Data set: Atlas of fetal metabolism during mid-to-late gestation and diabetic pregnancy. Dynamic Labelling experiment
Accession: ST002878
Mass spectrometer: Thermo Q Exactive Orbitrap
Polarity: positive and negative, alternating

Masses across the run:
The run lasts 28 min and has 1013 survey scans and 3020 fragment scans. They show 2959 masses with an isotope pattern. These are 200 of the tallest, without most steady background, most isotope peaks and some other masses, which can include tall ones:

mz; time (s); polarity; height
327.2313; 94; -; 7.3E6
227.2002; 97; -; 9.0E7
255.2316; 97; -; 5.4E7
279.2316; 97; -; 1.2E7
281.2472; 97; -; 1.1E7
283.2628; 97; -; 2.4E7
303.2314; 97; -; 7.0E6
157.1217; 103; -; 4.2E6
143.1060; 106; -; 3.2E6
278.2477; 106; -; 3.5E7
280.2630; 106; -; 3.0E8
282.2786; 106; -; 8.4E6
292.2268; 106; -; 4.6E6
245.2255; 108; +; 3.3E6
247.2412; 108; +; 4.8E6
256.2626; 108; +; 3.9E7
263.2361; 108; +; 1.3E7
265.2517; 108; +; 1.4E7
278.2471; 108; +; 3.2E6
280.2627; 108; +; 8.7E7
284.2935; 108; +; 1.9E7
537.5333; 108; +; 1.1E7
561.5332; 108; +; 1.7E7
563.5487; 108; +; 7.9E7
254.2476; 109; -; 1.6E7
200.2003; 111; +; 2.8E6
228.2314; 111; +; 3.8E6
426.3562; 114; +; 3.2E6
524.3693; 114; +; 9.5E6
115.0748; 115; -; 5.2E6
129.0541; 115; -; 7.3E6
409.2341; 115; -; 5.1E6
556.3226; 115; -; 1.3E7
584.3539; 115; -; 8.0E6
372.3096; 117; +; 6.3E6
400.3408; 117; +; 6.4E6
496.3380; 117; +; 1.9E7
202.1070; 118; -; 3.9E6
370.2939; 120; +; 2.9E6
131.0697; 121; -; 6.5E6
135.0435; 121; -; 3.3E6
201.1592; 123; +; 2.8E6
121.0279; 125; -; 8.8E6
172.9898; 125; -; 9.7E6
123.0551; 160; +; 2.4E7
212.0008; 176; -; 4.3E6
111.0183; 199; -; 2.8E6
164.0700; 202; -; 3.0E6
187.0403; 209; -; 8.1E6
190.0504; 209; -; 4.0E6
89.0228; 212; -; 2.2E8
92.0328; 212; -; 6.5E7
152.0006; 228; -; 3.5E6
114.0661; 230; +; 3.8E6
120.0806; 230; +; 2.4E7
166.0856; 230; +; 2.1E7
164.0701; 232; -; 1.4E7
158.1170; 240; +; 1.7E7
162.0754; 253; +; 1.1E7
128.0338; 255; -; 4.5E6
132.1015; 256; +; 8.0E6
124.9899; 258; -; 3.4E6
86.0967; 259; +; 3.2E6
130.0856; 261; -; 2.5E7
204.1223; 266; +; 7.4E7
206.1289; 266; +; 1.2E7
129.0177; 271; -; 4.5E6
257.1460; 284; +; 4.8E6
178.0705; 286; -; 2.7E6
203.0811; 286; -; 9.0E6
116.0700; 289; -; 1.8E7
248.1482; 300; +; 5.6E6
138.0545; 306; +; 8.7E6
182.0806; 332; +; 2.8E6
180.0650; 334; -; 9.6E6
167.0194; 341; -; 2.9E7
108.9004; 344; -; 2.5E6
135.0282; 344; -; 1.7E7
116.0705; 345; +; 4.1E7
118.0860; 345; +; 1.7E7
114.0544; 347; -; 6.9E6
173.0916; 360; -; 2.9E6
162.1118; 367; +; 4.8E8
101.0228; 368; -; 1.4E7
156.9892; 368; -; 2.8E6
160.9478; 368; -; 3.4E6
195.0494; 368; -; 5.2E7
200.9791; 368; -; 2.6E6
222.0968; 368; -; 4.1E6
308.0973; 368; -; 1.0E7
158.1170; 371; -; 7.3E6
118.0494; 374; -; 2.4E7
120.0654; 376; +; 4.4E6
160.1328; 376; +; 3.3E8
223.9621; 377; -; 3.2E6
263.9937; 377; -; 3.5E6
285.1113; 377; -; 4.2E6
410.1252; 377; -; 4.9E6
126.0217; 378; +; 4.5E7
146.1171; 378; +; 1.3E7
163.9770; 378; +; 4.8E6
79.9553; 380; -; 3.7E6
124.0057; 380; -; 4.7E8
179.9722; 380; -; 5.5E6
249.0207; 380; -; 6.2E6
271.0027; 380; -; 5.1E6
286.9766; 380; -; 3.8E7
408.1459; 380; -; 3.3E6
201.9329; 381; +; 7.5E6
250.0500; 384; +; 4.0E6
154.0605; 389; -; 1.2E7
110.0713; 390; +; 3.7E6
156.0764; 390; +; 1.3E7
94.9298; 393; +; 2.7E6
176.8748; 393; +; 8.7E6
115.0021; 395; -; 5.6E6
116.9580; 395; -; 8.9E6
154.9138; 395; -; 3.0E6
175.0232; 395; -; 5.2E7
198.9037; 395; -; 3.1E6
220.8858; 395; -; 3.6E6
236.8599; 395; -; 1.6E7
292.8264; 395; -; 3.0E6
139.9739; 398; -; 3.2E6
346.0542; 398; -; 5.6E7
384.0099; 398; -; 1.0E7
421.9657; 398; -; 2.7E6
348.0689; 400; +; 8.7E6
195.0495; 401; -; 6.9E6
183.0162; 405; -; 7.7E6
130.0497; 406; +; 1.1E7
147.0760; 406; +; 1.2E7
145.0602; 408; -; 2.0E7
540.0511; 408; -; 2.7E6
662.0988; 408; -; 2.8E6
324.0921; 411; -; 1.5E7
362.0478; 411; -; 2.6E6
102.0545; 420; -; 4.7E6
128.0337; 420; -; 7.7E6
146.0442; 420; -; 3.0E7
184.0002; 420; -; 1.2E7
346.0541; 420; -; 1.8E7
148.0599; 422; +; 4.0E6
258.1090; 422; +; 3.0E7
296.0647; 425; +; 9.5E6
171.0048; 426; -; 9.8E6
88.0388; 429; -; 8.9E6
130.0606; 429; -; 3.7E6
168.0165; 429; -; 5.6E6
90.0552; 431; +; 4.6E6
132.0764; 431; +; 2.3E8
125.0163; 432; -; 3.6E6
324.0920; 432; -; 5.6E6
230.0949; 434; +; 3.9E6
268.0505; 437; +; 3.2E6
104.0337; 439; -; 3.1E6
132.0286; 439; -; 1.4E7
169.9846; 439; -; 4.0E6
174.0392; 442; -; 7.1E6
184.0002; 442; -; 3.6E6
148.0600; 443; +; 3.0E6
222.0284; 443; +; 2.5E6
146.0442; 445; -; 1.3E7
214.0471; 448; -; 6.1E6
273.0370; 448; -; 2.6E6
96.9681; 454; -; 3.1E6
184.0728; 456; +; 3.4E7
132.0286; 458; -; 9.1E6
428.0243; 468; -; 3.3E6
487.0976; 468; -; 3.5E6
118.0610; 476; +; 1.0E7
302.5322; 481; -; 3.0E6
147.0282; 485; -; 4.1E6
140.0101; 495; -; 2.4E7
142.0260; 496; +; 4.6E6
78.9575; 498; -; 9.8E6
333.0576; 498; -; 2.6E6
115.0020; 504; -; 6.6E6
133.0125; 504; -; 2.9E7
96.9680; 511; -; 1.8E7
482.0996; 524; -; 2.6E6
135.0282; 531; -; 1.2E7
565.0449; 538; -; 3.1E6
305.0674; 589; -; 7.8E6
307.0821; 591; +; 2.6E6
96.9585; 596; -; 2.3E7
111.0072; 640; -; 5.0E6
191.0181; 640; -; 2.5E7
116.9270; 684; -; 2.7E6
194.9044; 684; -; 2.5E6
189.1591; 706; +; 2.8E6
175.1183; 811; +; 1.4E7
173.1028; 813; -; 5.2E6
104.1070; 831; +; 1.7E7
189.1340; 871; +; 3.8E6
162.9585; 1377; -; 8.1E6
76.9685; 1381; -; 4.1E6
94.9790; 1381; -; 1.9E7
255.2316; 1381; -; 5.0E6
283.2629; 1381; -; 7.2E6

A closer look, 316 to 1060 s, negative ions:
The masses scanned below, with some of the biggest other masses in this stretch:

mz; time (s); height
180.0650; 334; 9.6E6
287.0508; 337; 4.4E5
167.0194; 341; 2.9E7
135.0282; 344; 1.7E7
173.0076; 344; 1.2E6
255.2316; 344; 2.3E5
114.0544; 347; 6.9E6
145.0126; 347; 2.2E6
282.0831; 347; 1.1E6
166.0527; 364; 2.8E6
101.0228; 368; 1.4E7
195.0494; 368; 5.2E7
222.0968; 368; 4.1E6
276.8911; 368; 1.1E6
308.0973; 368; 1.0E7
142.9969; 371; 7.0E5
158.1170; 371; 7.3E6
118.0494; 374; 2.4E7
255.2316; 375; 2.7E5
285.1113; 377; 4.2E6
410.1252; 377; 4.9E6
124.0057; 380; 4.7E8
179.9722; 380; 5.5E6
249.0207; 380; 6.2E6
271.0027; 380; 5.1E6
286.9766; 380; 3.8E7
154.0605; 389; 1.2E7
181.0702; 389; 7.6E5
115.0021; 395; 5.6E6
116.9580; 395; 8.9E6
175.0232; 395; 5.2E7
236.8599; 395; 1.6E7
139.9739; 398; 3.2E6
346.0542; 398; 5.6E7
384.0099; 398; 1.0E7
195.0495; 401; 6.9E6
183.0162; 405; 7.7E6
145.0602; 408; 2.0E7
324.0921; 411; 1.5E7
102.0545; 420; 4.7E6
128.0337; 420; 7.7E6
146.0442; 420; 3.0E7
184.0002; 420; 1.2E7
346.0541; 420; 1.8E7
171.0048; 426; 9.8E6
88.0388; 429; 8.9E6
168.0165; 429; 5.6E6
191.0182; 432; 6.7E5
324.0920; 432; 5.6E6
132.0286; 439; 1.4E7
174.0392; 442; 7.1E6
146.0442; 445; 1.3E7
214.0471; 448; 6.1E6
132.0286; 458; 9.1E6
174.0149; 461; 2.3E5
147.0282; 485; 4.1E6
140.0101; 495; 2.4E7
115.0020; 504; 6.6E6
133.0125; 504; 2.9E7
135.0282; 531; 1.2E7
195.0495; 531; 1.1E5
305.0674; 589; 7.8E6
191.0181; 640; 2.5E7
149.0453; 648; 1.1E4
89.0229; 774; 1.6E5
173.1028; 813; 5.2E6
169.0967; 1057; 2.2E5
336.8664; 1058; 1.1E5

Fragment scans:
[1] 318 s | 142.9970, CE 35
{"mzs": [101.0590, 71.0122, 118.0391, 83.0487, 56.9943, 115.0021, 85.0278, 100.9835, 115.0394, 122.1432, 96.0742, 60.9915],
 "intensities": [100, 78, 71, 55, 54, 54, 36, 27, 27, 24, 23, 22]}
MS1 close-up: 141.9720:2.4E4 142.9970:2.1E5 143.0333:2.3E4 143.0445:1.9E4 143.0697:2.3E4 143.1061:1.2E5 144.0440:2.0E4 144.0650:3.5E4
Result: Losses from the precursor: CO to 115.0021.

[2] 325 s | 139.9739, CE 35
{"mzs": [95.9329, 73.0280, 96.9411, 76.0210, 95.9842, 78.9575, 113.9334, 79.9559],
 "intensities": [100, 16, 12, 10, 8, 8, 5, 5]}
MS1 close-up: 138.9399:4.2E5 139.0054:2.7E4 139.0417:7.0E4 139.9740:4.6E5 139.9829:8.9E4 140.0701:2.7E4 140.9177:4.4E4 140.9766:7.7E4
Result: Likely inorganic or metal-containing ion.

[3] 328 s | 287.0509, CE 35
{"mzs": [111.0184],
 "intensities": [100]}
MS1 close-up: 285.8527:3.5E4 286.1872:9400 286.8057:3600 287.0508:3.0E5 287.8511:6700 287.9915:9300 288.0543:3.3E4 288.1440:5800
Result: Tentative composition C10H11N2O8-. A better scan would help confirm this.

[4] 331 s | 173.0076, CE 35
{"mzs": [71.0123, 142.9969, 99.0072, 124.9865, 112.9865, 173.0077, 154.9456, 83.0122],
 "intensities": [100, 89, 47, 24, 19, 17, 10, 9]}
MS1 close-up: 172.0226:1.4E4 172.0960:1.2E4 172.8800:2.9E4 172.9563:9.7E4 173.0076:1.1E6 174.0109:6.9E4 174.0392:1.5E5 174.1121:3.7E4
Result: The ion is C6H5O6-. A better scan would help confirm this. Some main peaks are unassigned, so the spectrum may be mixed.

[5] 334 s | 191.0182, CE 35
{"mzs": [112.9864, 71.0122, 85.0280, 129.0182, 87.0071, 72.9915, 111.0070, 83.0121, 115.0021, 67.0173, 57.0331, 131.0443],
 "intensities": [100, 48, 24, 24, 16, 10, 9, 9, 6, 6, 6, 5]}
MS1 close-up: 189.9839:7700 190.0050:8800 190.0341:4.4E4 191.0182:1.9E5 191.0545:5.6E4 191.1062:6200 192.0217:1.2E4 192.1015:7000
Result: The ion is C6H7O7-. A better scan would help confirm this. Some main peaks are unassigned, so the spectrum may be mixed.

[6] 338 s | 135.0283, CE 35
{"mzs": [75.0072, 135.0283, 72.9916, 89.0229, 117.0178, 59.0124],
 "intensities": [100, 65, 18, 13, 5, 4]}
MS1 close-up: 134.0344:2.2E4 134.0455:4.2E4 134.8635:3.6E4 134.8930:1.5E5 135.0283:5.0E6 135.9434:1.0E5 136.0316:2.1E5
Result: Losses from the precursor: CH2O2 to 89.0229, C2H4O2 to 75.0072.

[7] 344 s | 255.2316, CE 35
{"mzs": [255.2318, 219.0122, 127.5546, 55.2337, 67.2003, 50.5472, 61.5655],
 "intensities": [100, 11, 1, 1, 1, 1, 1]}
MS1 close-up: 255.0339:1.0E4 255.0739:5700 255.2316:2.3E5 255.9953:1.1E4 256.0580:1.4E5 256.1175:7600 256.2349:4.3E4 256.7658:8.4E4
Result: Tentative composition C16H31O2-. A better scan would help confirm this.

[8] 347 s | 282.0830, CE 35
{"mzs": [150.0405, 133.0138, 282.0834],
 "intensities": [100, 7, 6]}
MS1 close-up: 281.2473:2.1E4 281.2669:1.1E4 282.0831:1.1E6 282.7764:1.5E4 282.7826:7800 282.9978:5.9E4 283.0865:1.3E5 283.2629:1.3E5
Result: Likely Guanosine, Nc1nc2c(ncn2C2OC(CO)C(O)C2O)c(=O)[nH]1 or a close isomer (C10H13N5O5, [M-H]-).
Chance of each structure for C10H13N5O5 [M-H]-:
- 26% Guanosine, Nc1nc2c(ncn2C2OC(CO)C(O)C2O)c(=O)[nH]1
- 4% Nc1nc2c(ncn2C2(O)COC(CO)C2O)c(=O)[nH]1
- 70% other
Peak formulas, by exact mass:
- 133.0138 C4H5O5- (loss of C6H7N5)
- 150.0405 C4H8NO5- (loss of C6H4N4)
- 282.0834 precursor

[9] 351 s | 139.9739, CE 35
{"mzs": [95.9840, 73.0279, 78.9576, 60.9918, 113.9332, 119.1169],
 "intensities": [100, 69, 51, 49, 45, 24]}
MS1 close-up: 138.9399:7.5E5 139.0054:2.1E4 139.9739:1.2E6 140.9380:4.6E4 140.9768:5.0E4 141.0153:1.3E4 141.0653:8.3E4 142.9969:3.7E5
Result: Likely inorganic or metal-containing ion. A better scan would help confirm this.

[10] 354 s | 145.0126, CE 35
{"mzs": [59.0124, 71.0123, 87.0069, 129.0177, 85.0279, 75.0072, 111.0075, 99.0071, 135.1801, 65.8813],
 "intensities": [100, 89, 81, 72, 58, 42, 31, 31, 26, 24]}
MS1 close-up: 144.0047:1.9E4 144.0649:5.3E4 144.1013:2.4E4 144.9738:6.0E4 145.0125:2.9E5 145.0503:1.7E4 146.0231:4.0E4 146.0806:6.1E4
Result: Tentative composition C5H5O5-. Another ion of the same compound would help confirm this. Some main peaks are unassigned, so the spectrum may be mixed.

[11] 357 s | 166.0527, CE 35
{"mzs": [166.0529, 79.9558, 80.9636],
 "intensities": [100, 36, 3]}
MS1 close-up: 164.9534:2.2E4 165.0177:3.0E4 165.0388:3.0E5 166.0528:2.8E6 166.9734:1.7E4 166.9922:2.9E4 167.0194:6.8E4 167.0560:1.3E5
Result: Likely inorganic or metal-containing ion. A better scan would help confirm this.

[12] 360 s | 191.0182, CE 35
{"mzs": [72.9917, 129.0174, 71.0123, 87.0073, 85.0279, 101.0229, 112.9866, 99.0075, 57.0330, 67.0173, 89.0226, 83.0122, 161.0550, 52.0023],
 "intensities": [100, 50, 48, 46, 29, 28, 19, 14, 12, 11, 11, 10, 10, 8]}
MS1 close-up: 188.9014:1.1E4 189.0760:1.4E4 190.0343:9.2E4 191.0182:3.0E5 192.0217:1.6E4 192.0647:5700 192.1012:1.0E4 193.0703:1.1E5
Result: The ion is C6H7O7-. Some main peaks are unassigned, so the spectrum may be mixed.

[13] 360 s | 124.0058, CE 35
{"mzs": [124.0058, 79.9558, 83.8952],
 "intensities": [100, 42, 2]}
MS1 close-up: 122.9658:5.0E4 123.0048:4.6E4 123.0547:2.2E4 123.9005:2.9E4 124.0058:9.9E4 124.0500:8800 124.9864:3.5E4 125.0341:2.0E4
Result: Likely inorganic or metal-containing ion. A better scan would help confirm this.

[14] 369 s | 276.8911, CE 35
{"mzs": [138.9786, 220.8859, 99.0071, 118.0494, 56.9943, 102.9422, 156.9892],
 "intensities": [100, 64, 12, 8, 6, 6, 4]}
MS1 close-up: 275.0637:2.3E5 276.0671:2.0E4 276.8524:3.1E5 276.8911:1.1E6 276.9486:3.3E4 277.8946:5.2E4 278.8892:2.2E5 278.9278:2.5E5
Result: Likely inorganic or metal-containing ion.

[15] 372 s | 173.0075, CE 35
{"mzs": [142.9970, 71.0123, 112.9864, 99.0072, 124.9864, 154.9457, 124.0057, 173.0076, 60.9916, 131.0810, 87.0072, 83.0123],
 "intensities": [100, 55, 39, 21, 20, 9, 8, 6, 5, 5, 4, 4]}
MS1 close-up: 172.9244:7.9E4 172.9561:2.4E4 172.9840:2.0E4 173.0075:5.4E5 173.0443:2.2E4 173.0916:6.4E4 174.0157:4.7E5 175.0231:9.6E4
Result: The ion is C6H5O6-. A better scan would help confirm this. Some main peaks are unassigned, so the spectrum may be mixed.

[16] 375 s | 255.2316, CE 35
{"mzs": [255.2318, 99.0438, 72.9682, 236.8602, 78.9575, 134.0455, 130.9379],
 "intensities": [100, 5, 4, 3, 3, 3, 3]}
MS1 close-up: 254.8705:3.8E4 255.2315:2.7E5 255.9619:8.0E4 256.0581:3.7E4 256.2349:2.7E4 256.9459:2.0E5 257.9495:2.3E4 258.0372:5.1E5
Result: The ion is C16H31O2-.

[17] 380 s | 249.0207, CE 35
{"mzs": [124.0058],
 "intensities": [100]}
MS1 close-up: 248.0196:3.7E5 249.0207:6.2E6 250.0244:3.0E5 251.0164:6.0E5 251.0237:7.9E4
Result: Tentative composition C4H13N2O6S2-. Some main peaks are unassigned, so the spectrum may be mixed.

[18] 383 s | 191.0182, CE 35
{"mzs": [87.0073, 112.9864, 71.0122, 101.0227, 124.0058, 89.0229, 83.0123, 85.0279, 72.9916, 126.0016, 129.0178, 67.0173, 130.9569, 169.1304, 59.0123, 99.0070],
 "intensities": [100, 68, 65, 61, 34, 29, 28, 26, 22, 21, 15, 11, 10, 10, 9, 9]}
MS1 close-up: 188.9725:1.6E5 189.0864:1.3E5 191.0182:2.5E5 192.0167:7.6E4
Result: Tentative composition C6H7O7-. This spectrum alone may not be enough to confirm it. Some main peaks are unassigned, so the spectrum may be mixed.

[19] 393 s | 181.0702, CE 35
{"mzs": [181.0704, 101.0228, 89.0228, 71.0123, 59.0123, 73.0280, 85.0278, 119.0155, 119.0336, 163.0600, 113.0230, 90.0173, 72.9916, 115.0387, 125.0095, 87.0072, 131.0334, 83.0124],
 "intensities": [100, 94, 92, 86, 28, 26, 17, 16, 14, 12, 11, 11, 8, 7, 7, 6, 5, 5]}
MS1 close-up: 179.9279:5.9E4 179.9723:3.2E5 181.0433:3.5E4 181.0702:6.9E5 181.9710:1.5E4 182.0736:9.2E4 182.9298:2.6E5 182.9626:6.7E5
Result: Tentative composition C6H13O6-. This spectrum alone may not be enough to confirm it. Some main peaks are unassigned, so the spectrum may be mixed.

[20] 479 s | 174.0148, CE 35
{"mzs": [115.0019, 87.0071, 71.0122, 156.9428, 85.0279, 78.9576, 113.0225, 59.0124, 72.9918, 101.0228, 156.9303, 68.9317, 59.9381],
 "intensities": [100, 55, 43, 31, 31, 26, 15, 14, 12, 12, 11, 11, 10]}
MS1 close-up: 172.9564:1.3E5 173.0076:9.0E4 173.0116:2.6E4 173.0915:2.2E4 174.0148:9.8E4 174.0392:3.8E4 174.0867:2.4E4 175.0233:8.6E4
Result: Candidate ion formulas, none certain: C4H4N3O5-, score 0.87. Top candidate: [M-H]- of C4H5N3O5.

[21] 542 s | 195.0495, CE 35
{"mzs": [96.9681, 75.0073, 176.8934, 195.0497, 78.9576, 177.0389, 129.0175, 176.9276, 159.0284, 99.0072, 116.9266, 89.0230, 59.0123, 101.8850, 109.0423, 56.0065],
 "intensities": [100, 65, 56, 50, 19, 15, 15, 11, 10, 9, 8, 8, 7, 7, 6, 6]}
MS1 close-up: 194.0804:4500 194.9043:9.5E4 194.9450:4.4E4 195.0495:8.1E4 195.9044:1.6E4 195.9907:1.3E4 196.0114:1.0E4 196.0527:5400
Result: The ion is C6H11O7-. A better scan would help confirm this. The spectrum may be mixed.

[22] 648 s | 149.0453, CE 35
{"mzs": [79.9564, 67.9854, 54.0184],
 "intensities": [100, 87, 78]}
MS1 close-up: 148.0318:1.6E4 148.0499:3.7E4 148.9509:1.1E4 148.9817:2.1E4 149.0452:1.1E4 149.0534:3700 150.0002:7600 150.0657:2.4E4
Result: Tentative composition C5H9O5-. The spectrum may be mixed.

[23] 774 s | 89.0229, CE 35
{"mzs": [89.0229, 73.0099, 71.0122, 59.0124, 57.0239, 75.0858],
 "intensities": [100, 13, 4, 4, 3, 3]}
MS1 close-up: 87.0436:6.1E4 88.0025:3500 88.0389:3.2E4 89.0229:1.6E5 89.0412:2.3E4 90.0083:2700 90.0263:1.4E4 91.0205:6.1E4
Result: Losses from the precursor: H2O to 71.0122, CH2O to 59.0124.

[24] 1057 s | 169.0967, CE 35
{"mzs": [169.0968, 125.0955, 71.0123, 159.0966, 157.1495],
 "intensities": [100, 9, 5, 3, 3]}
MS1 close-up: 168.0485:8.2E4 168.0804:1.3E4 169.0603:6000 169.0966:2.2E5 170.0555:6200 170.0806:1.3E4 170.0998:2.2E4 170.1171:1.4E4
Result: Tentative composition C8H13N2O2-. A better scan would help confirm this.

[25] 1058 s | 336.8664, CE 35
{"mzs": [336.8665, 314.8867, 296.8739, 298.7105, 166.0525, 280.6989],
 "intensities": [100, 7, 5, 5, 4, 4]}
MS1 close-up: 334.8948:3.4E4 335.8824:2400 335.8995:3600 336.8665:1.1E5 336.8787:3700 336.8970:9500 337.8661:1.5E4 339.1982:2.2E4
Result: Likely inorganic or metal-containing ion.

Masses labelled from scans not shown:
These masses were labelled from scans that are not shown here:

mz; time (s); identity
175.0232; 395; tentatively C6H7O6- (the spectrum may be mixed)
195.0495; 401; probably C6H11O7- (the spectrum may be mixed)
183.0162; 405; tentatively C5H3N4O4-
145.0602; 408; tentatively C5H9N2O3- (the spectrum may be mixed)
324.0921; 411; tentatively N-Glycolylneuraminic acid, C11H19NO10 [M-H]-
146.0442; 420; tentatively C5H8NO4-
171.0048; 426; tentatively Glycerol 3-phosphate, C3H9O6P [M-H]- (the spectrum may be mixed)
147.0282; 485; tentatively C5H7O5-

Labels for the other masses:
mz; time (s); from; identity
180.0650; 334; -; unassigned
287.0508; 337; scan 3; tentatively C10H11N2O8-
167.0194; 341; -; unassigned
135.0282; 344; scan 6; unassigned
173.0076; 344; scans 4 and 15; probably C6H5O6- (the spectrum may be mixed)
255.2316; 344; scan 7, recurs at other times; tentatively C16H31O2- (perhaps background, or a peak's tail)
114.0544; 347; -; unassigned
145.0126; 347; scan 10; tentatively C5H5O5- (the spectrum may be mixed)
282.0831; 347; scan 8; likely Guanosine or an isomer, C10H13N5O5 [M-H]-
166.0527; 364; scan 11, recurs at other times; probably an inorganic or metal-containing ion (perhaps background, or a peak's tail)
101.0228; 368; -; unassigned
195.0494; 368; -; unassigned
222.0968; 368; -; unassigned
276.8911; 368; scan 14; probably an inorganic or metal-containing ion
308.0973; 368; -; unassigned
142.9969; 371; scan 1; unassigned
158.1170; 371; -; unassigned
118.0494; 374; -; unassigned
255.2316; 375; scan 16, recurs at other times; probably C16H31O2- (perhaps background, or a peak's tail)
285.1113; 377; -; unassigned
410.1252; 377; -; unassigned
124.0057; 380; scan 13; probably an inorganic or metal-containing ion
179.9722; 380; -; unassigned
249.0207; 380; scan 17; tentatively C4H13N2O6S2- (the spectrum may be mixed)
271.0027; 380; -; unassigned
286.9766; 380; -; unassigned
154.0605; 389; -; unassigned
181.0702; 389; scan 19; tentatively C6H13O6- (the spectrum may be mixed)
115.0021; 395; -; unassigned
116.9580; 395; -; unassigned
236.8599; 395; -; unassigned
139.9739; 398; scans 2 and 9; probably an inorganic or metal-containing ion
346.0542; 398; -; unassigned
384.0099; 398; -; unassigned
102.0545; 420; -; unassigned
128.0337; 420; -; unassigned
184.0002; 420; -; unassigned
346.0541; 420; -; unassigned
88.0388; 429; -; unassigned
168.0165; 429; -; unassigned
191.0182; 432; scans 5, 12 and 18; probably C6H7O7- (the spectrum may be mixed)
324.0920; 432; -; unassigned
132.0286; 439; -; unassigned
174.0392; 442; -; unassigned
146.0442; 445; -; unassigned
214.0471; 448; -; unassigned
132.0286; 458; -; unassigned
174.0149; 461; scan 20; unassigned
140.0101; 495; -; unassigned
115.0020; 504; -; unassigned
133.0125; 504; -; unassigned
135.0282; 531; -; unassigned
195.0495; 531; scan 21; probably C6H11O7- (the spectrum may be mixed)
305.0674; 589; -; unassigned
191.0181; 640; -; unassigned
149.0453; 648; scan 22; tentatively C5H9O5- (the spectrum may be mixed)
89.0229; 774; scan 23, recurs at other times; unassigned (perhaps background, or a peak's tail)
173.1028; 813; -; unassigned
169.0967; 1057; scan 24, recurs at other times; tentatively C8H13N2O2- (perhaps background, or a peak's tail)
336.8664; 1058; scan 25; probably an inorganic or metal-containing ion